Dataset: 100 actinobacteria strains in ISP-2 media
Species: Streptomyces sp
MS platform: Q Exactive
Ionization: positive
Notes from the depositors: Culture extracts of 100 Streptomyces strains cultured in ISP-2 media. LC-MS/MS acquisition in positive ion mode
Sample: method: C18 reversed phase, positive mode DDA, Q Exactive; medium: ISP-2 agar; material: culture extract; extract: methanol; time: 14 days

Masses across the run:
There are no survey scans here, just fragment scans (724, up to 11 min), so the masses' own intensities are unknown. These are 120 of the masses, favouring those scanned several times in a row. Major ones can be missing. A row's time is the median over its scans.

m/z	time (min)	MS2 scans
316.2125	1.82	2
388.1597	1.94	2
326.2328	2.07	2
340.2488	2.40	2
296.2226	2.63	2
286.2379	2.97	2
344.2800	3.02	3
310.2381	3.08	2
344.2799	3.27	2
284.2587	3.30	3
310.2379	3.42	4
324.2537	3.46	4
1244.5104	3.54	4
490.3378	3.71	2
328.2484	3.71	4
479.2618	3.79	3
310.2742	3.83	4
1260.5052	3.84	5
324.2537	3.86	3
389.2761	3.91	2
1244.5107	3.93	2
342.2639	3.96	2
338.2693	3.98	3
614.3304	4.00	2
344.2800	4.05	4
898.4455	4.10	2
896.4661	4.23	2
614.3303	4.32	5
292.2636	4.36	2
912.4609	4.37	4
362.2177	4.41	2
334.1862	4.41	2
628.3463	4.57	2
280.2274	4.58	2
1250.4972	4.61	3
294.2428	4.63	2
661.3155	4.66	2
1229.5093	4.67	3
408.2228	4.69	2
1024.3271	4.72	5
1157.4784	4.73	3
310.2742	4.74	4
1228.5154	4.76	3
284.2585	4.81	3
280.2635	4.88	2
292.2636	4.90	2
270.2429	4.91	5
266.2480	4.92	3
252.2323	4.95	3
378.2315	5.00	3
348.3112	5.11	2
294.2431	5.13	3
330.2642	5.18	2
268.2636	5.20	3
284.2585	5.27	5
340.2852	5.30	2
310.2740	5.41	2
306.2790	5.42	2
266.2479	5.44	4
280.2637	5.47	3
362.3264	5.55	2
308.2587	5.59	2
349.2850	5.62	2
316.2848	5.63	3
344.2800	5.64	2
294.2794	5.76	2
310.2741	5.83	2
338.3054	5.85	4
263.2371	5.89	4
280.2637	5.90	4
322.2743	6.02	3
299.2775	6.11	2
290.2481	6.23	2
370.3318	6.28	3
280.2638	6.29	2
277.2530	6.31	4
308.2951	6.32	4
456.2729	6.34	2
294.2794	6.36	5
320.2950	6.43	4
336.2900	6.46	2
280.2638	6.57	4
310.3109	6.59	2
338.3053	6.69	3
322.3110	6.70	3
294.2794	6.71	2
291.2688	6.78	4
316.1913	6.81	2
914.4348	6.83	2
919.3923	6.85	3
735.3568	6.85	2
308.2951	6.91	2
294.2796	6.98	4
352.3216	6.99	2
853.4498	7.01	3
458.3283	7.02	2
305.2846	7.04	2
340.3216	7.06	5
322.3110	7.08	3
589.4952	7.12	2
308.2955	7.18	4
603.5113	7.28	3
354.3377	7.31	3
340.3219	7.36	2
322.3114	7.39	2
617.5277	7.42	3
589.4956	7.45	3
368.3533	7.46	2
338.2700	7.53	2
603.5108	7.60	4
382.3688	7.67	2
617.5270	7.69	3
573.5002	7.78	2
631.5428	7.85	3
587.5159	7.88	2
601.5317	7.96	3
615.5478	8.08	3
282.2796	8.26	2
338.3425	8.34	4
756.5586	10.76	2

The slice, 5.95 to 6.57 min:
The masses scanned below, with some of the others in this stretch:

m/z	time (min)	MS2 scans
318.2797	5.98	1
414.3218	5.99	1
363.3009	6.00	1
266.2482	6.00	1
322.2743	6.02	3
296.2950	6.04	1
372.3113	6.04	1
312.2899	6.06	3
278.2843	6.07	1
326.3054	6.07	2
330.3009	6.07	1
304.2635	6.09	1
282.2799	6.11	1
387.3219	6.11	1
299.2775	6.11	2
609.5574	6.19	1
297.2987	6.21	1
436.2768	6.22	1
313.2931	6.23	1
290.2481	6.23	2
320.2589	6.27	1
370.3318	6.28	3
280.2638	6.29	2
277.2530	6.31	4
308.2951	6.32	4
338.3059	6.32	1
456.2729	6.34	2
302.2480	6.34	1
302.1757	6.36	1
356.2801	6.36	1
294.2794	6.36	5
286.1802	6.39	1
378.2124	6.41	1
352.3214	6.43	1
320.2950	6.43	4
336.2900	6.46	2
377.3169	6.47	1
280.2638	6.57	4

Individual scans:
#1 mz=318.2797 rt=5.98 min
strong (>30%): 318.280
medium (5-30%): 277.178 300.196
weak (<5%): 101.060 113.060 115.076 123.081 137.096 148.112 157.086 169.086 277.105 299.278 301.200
Fragments with one fitting formula: 148.112 C10H14N+, 123.081 C8H11O+, 115.076 C6H11O2+, 113.060 C6H9O2+, 101.060 C5H9O2+. No formula scored well. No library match.

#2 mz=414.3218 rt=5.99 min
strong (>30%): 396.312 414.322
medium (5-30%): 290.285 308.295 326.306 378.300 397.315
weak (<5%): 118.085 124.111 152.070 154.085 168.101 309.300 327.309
Likely formula C23H43NO5 ([M+H]+, ion C23H44NO5+). (p = 0.82).
Peak assignments:
  414.322 = precursor
  396.312 = C23H42NO4+ (loss of H2O)
  378.300 = C23H40NO3+ (loss of 2 H2O)
  326.306 = C20H40NO2+ (loss of C3H4O3)
  308.295 = C20H38NO+ (loss of C3H6O4)
  290.285 = C20H36N+ (loss of C3H8O5)

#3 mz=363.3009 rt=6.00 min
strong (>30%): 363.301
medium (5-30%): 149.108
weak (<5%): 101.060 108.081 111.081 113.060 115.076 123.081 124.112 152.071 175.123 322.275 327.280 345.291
Best ion formula, uncertain: C22H39N2O2+. (p = 0.63).
Peak assignments:
  363.301 = precursor
  345.291 = C22H37N2O+ (loss of H2O)
  327.280 = C22H35N2+ (loss of 2 H2O)
  322.275 = C20H36NO2+ (loss of C2H3N)
  175.123 = C11H15N2+ (loss of C11H24O2)
  152.071 = C8H10NO2+
  149.108 = C9H13N2+
  124.112 = C8H14N+
  123.081 = C8H11O+
  115.076 = C6H11O2+
  113.060 = C6H9O2+
  111.081 = C7H11O+
  108.081 = C7H10N+
  101.060 = C5H9O2+

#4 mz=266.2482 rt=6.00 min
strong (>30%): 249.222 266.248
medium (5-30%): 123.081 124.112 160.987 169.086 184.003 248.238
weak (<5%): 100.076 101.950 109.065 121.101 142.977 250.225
The ion is C17H32NO+. (p = 0.99).
Peak assignments:
  266.248 = precursor
  249.222 = C17H29O+ (loss of NH3)
  248.238 = C17H30N+ (loss of H2O)
  124.112 = C8H14N+ (loss of C9H18O)
  123.081 = C8H11O+ (loss of C9H21N)
  121.101 = C9H13+ (loss of C8H19NO)
  109.065 = C7H9O+ (loss of C10H23N)
  100.076 = C5H10NO+ (loss of C12H22)

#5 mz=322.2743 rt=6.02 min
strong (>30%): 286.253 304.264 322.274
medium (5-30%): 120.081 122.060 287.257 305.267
Likely formula C20H35NO2 ([M+H]+, ion C20H36NO2+). (p = 0.86).
Peak assignments:
  322.274 = precursor
  304.264 = C20H34NO+ (loss of H2O)
  286.253 = C20H32N+ (loss of 2 H2O)
  122.060 = C7H8NO+
  120.081 = C8H10N+

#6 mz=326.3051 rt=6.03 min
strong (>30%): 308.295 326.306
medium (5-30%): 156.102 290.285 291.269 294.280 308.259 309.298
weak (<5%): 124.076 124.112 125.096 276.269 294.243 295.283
The ion is C20H40NO2+. (p = 1.00).
Peak assignments:
  326.306 = precursor
  308.295 = C20H38NO+ (loss of H2O)
  294.280 = C19H36NO+ (loss of CH4O)
  291.269 = C20H35O+ (loss of H2O + NH3)
  290.285 = C20H36N+ (loss of 2 H2O)
  156.102 = C8H14NO2+ (loss of C12H26)
  124.112 = C8H14N+

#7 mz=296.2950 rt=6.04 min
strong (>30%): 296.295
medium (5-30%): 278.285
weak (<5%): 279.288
The ion is C19H38NO+. (p = 1.00).
Peak assignments:
  296.295 = precursor
  278.285 = C19H36N+ (loss of H2O)

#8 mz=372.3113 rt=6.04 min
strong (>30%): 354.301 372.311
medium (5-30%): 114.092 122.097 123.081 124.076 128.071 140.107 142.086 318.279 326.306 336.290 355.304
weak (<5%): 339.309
The ion is C21H42NO4+. (p = 1.00).
Peak assignments:
  372.311 = precursor
  354.301 = C21H40NO3+ (loss of H2O)
  336.290 = C21H38NO2+ (loss of 2 H2O)
  326.306 = C20H40NO2+ (loss of CH2O2)
  318.279 = C21H36NO+ (loss of 3 H2O)
  142.086 = C7H12NO2+
  140.107 = C8H14NO+
  128.071 = C6H10NO2+
  124.076 = C7H10NO+
  123.081 = C8H11O+
  122.097 = C8H12N+
  114.092 = C6H12NO+

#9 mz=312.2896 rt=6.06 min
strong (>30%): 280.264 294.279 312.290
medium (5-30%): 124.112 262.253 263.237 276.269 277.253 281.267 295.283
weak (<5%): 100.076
The ion is C19H38NO2+. (p = 1.00).
Peak assignments:
  312.290 = precursor
  294.279 = C19H36NO+ (loss of H2O)
  280.264 = C18H34NO+ (loss of CH4O)
  277.253 = C19H33O+ (loss of H2O + NH3)
  276.269 = C19H34N+ (loss of 2 H2O)
  263.237 = C18H31O+
  262.253 = C18H32N+
  124.112 = C8H14N+ (loss of C11H24O2)

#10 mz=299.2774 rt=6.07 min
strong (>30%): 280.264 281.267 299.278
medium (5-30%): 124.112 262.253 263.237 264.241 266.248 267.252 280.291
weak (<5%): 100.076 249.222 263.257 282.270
Mass differences fit H2O to 281.267. No formula scored well. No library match.

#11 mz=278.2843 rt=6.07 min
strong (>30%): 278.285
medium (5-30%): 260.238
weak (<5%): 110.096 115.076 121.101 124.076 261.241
The ion is C19H36N+. This ion alone may not settle the call.

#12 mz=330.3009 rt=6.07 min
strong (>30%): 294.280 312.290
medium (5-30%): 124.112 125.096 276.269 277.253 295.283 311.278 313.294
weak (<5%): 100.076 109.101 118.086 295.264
Likely formula C19H39NO3 ([M+H]+, ion C19H40NO3+). (p = 0.74).
Peak assignments:
  312.290 = C19H38NO2+ (loss of H2O)
  294.280 = C19H36NO+ (loss of 2 H2O)
  277.253 = C19H33O+ (loss of 2 H2O + NH3)
  276.269 = C19H34N+ (loss of 3 H2O)
  125.096 = C8H13O+
  124.112 = C8H14N+
  100.076 = C5H10NO+

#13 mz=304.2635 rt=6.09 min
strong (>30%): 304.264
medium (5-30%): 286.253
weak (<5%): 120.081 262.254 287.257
Appears at about the same time as scan 5, and together they fit one molecule, C20H35NO2, as [M+H]+ there and [M+H-H2O]+ here. The ion is then C20H34NO+.
Peak assignments:
  304.264 = precursor
  286.253 = C20H32N+ (loss of H2O)
  262.254 = C18H32N+ (loss of C2H2O)
  120.081 = C8H10N+ (loss of C12H24O)

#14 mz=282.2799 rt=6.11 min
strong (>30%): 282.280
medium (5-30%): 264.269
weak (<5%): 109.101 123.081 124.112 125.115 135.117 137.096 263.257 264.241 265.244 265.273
Likely formula C18H35NO ([M+H]+, ion C18H36NO+). (p = 0.95).
Peak assignments:
  282.280 = precursor
  264.269 = C18H34N+ (loss of H2O)
  124.112 = C8H14N+ (loss of C10H22O)
  123.081 = C8H11O+

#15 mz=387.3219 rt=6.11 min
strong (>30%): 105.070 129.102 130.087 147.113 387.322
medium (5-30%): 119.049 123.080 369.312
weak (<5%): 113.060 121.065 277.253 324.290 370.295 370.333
Likely formula C21H42N2O4 ([M+H]+, ion C21H43N2O4+). (p = 0.97). Class: Carboxylic acids and derivatives.
Peak assignments:
  387.322 = precursor
  370.295 = C21H40NO4+ (loss of NH3)
  369.312 = C21H41N2O3+ (loss of H2O)
  147.113 = C6H15N2O2+
  130.087 = C6H12NO2+
  129.102 = C6H13N2O+
  123.080 = C8H11O+
  121.065 = C8H9O+
  119.049 = C8H7O+
  105.070 = C8H9+

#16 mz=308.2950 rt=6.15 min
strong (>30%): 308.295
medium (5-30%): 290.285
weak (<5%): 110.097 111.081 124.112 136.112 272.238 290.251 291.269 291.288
The ion is C20H38NO+. (p = 0.99).
Peak assignments:
  308.295 = precursor
  291.269 = C20H35O+ (loss of NH3)
  290.285 = C20H36N+ (loss of H2O)
  110.097 = C7H12N+ (loss of C13H26O)

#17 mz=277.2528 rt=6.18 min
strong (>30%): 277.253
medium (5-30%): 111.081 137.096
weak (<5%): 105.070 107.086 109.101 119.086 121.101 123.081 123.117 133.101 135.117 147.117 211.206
The ion is C19H33O+. (p = 0.98).
Peak assignments:
  277.253 = precursor
  211.206 = C14H27O+ (loss of C5H6)
  147.117 = C11H15+ (loss of C8H18O)
  137.096 = C9H13O+ (loss of C10H20)
  135.117 = C10H15+ (loss of C9H18O)
  133.101 = C10H13+ (loss of C9H20O)
  123.117 = C9H15+ (loss of C10H18O)
  123.081 = C8H11O+ (loss of C11H22)
  121.101 = C9H13+ (loss of C10H20O)
  119.086 = C9H11+ (loss of C10H22O)
  111.081 = C7H11O+ (loss of C12H22)
  109.101 = C8H13+ (loss of C11H20O)
  107.086 = C8H11+ (loss of C11H22O)
  105.070 = C8H9+ (loss of C11H24O)

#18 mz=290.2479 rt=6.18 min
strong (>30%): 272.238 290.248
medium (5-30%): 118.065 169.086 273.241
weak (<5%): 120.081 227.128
The ion is C19H32NO+. (p = 0.99).
Peak assignments:
  290.248 = precursor
  272.238 = C19H30N+ (loss of H2O)
  120.081 = C8H10N+ (loss of C11H22O)
  118.065 = C8H8N+ (loss of C11H24O)

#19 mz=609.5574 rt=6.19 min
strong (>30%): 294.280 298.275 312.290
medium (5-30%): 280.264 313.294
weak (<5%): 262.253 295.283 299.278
Formula candidates: C37H73N2O4+ 0.72. Under C37H73N2O4+: assigned ions: 312.290 C19H38NO2+, 298.275 C18H36NO2+, 294.280 C19H36NO+, 280.264 C18H34NO+. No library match.

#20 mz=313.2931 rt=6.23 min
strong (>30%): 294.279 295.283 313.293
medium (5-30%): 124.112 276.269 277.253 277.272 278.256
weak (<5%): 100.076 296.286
Mass differences fit H2O to 295.283. No formula scored well. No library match.

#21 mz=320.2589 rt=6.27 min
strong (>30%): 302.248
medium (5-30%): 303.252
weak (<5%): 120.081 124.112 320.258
The ion is C20H34NO2+. (p = 1.00).
Peak assignments:
  320.258 = precursor
  302.248 = C20H32NO+ (loss of H2O)

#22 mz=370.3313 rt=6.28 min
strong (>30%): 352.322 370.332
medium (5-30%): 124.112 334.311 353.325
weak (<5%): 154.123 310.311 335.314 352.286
Likely formula C22H43NO3 ([M+H]+, ion C22H44NO3+). (p = 0.86).
Peak assignments:
  370.332 = precursor
  352.322 = C22H42NO2+ (loss of H2O)
  334.311 = C22H40NO+ (loss of 2 H2O)
  124.112 = C8H14N+

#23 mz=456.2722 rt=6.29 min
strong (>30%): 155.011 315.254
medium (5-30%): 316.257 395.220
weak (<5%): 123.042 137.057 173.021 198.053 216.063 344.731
The ion is C20H43NO8P+. (p = 1.00). Class: Glycerophospholipids.
Peak assignments:
  395.220 = C18H36O7P+ (loss of C2H7NO)
  315.254 = C18H35O4+ (loss of C2H8NO4P)
  155.011 = C3H8O5P+

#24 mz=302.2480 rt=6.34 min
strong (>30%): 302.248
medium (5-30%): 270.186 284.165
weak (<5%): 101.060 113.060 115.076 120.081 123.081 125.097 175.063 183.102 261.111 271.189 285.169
The ion is C20H32NO+. This ion alone may not settle the call.

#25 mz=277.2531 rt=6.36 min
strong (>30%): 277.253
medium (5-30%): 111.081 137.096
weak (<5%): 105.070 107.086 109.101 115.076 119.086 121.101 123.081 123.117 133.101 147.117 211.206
The ion is C19H33O+. (p = 0.98).
Peak assignments:
  277.253 = precursor
  211.206 = C14H27O+ (loss of C5H6)
  147.117 = C11H15+ (loss of C8H18O)
  137.096 = C9H13O+ (loss of C10H20)
  133.101 = C10H13+ (loss of C9H20O)
  123.117 = C9H15+ (loss of C10H18O)
  123.081 = C8H11O+ (loss of C11H22)
  121.101 = C9H13+ (loss of C10H20O)
  119.086 = C9H11+ (loss of C10H22O)
  111.081 = C7H11O+ (loss of C12H22)
  109.101 = C8H13+ (loss of C11H20O)
  107.086 = C8H11+ (loss of C11H22O)
  105.070 = C8H9+ (loss of C11H24O)

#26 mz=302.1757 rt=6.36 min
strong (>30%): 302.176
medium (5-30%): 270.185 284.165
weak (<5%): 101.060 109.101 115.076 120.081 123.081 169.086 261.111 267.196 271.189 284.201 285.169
Best ion formula, uncertain: C18H24NO3+.

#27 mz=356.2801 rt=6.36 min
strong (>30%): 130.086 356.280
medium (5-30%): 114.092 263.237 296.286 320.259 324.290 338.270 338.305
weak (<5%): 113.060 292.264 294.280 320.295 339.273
Likely formula C20H37NO4 ([M+H]+, ion C20H38NO4+). (p = 0.83).
Peak assignments:
  356.280 = precursor
  338.270 = C20H36NO3+ (loss of H2O)
  320.259 = C20H34NO2+ (loss of 2 H2O)
  294.280 = C19H36NO+ (loss of CH2O3)
  263.237 = C18H31O+ (loss of C2H7NO3)
  130.086 = C6H12NO2+
  114.092 = C6H12NO+

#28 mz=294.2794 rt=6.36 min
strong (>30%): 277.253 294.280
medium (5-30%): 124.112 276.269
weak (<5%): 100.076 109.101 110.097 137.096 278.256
The ion is C19H36NO+. (p = 0.99).
Peak assignments:
  294.280 = precursor
  277.253 = C19H33O+ (loss of NH3)
  276.269 = C19H34N+ (loss of H2O)
  137.096 = C9H13O+ (loss of C10H23N)
  124.112 = C8H14N+ (loss of C11H22O)
  100.076 = C5H10NO+ (loss of C14H26)

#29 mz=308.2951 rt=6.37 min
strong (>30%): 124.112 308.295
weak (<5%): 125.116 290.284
The ion is C20H38NO+. (p = 0.99).
Chance of each structure for C20H37NO [M+H]+:
  1-(8-methyl-8-azabicyclo[3.2.1]octan-3-yl)dodecan-1-one, CCCCCCCCCCCC(=O)C1CC2CCC(C1)N2C, p=33%
  1-(9-azabicyclo[3.3.1]nonan-3-yl)dodecan-1-one, CCCCCCCCCCCC(=O)C1CC2CCCC(C1)N2, p=5%
  not listed, p=62%
Peak assignments:
  308.295 = precursor
  124.112 = C8H14N+ (loss of C12H24O)

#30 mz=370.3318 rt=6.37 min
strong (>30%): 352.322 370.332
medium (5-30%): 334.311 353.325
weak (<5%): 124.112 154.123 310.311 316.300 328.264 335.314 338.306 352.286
Likely formula C22H43NO3 ([M+H]+, ion C22H44NO3+). (p = 0.85).
Peak assignments:
  370.332 = precursor
  352.322 = C22H42NO2+ (loss of H2O)
  338.306 = C21H40NO2+ (loss of CH4O)
  334.311 = C22H40NO+ (loss of 2 H2O)
  310.311 = C20H40NO+ (loss of C2H4O2)
  124.112 = C8H14N+

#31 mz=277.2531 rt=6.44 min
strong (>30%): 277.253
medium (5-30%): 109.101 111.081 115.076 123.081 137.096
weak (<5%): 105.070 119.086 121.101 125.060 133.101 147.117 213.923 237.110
The ion is C19H33O+. (p = 0.98).
Peak assignments:
  277.253 = precursor
  147.117 = C11H15+ (loss of C8H18O)
  137.096 = C9H13O+ (loss of C10H20)
  133.101 = C10H13+ (loss of C9H20O)
  123.081 = C8H11O+ (loss of C11H22)
  121.101 = C9H13+ (loss of C10H20O)
  119.086 = C9H11+ (loss of C10H22O)
  111.081 = C7H11O+ (loss of C12H22)
  109.101 = C8H13+ (loss of C11H20O)
  105.070 = C8H9+ (loss of C11H24O)

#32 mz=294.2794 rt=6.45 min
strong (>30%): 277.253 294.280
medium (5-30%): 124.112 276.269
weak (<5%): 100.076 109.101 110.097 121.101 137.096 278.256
The ion is C19H36NO+. (p = 0.99).
Peak assignments:
  294.280 = precursor
  277.253 = C19H33O+ (loss of NH3)
  276.269 = C19H34N+ (loss of H2O)
  124.112 = C8H14N+ (loss of C11H22O)
  100.076 = C5H10NO+ (loss of C14H26)

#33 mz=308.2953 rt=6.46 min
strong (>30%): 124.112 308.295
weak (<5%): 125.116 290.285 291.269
The ion is C20H38NO+. (p = 0.99).
Peak assignments:
  308.295 = precursor
  291.269 = C20H35O+ (loss of NH3)
  290.285 = C20H36N+ (loss of H2O)
  124.112 = C8H14N+ (loss of C12H24O)

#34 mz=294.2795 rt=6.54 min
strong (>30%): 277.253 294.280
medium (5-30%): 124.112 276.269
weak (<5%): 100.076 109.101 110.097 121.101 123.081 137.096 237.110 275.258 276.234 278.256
The ion is C19H36NO+. (p = 0.99).
Peak assignments:
  294.280 = precursor
  277.253 = C19H33O+ (loss of NH3)
  276.269 = C19H34N+ (loss of H2O)
  137.096 = C9H13O+ (loss of C10H23N)
  124.112 = C8H14N+ (loss of C11H22O)
  110.097 = C7H12N+ (loss of C12H24O)
  100.076 = C5H10NO+ (loss of C14H26)

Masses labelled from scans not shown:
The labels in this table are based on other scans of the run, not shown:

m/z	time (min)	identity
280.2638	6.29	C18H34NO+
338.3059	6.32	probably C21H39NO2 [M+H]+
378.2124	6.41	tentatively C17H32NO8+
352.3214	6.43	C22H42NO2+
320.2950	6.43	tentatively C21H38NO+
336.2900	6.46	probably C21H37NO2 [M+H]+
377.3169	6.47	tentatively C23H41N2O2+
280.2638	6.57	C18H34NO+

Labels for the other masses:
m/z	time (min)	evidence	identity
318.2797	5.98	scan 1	not assigned
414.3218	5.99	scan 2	probably C23H43NO5 [M+H]+
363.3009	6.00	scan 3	tentatively C22H39N2O2+
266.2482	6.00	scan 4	C17H32NO+
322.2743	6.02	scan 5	probably C20H35NO2 [M+H]+
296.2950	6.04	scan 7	C19H38NO+
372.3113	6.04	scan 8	C21H42NO4+
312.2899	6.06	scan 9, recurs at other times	C19H38NO2+ (perhaps background, or a peak's tail)
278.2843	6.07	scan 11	probably C19H36N+
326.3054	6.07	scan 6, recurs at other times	C20H40NO2+ (perhaps background, or a peak's tail)
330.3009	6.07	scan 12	probably C19H39NO3 [M+H]+
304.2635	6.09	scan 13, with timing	probably [M+H-H2O]+ of the molecule that gives 322.2743 (C20H35NO2)
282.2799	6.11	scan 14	probably C18H35NO [M+H]+
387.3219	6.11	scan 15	probably C21H42N2O4 [M+H]+
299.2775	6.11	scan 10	not assigned
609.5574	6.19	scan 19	not assigned
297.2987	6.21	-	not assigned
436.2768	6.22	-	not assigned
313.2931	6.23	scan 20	not assigned
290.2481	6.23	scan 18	C19H32NO+
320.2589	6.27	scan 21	C20H34NO2+
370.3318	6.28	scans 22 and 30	probably C22H43NO3 [M+H]+
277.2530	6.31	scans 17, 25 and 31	C19H33O+
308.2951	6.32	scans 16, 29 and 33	C20H38NO+
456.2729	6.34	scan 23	C20H43NO8P+
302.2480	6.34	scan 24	probably C20H32NO+
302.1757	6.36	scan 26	tentatively C18H24NO3+
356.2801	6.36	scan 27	probably C20H37NO4 [M+H]+
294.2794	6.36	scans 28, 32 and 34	C19H36NO+
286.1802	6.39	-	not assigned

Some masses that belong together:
- At 6.02 min, 2 masses probably come from one molecule, C20H35NO2: 322.2743 [M+H]+ and 304.2635 [M+H-H2O]+.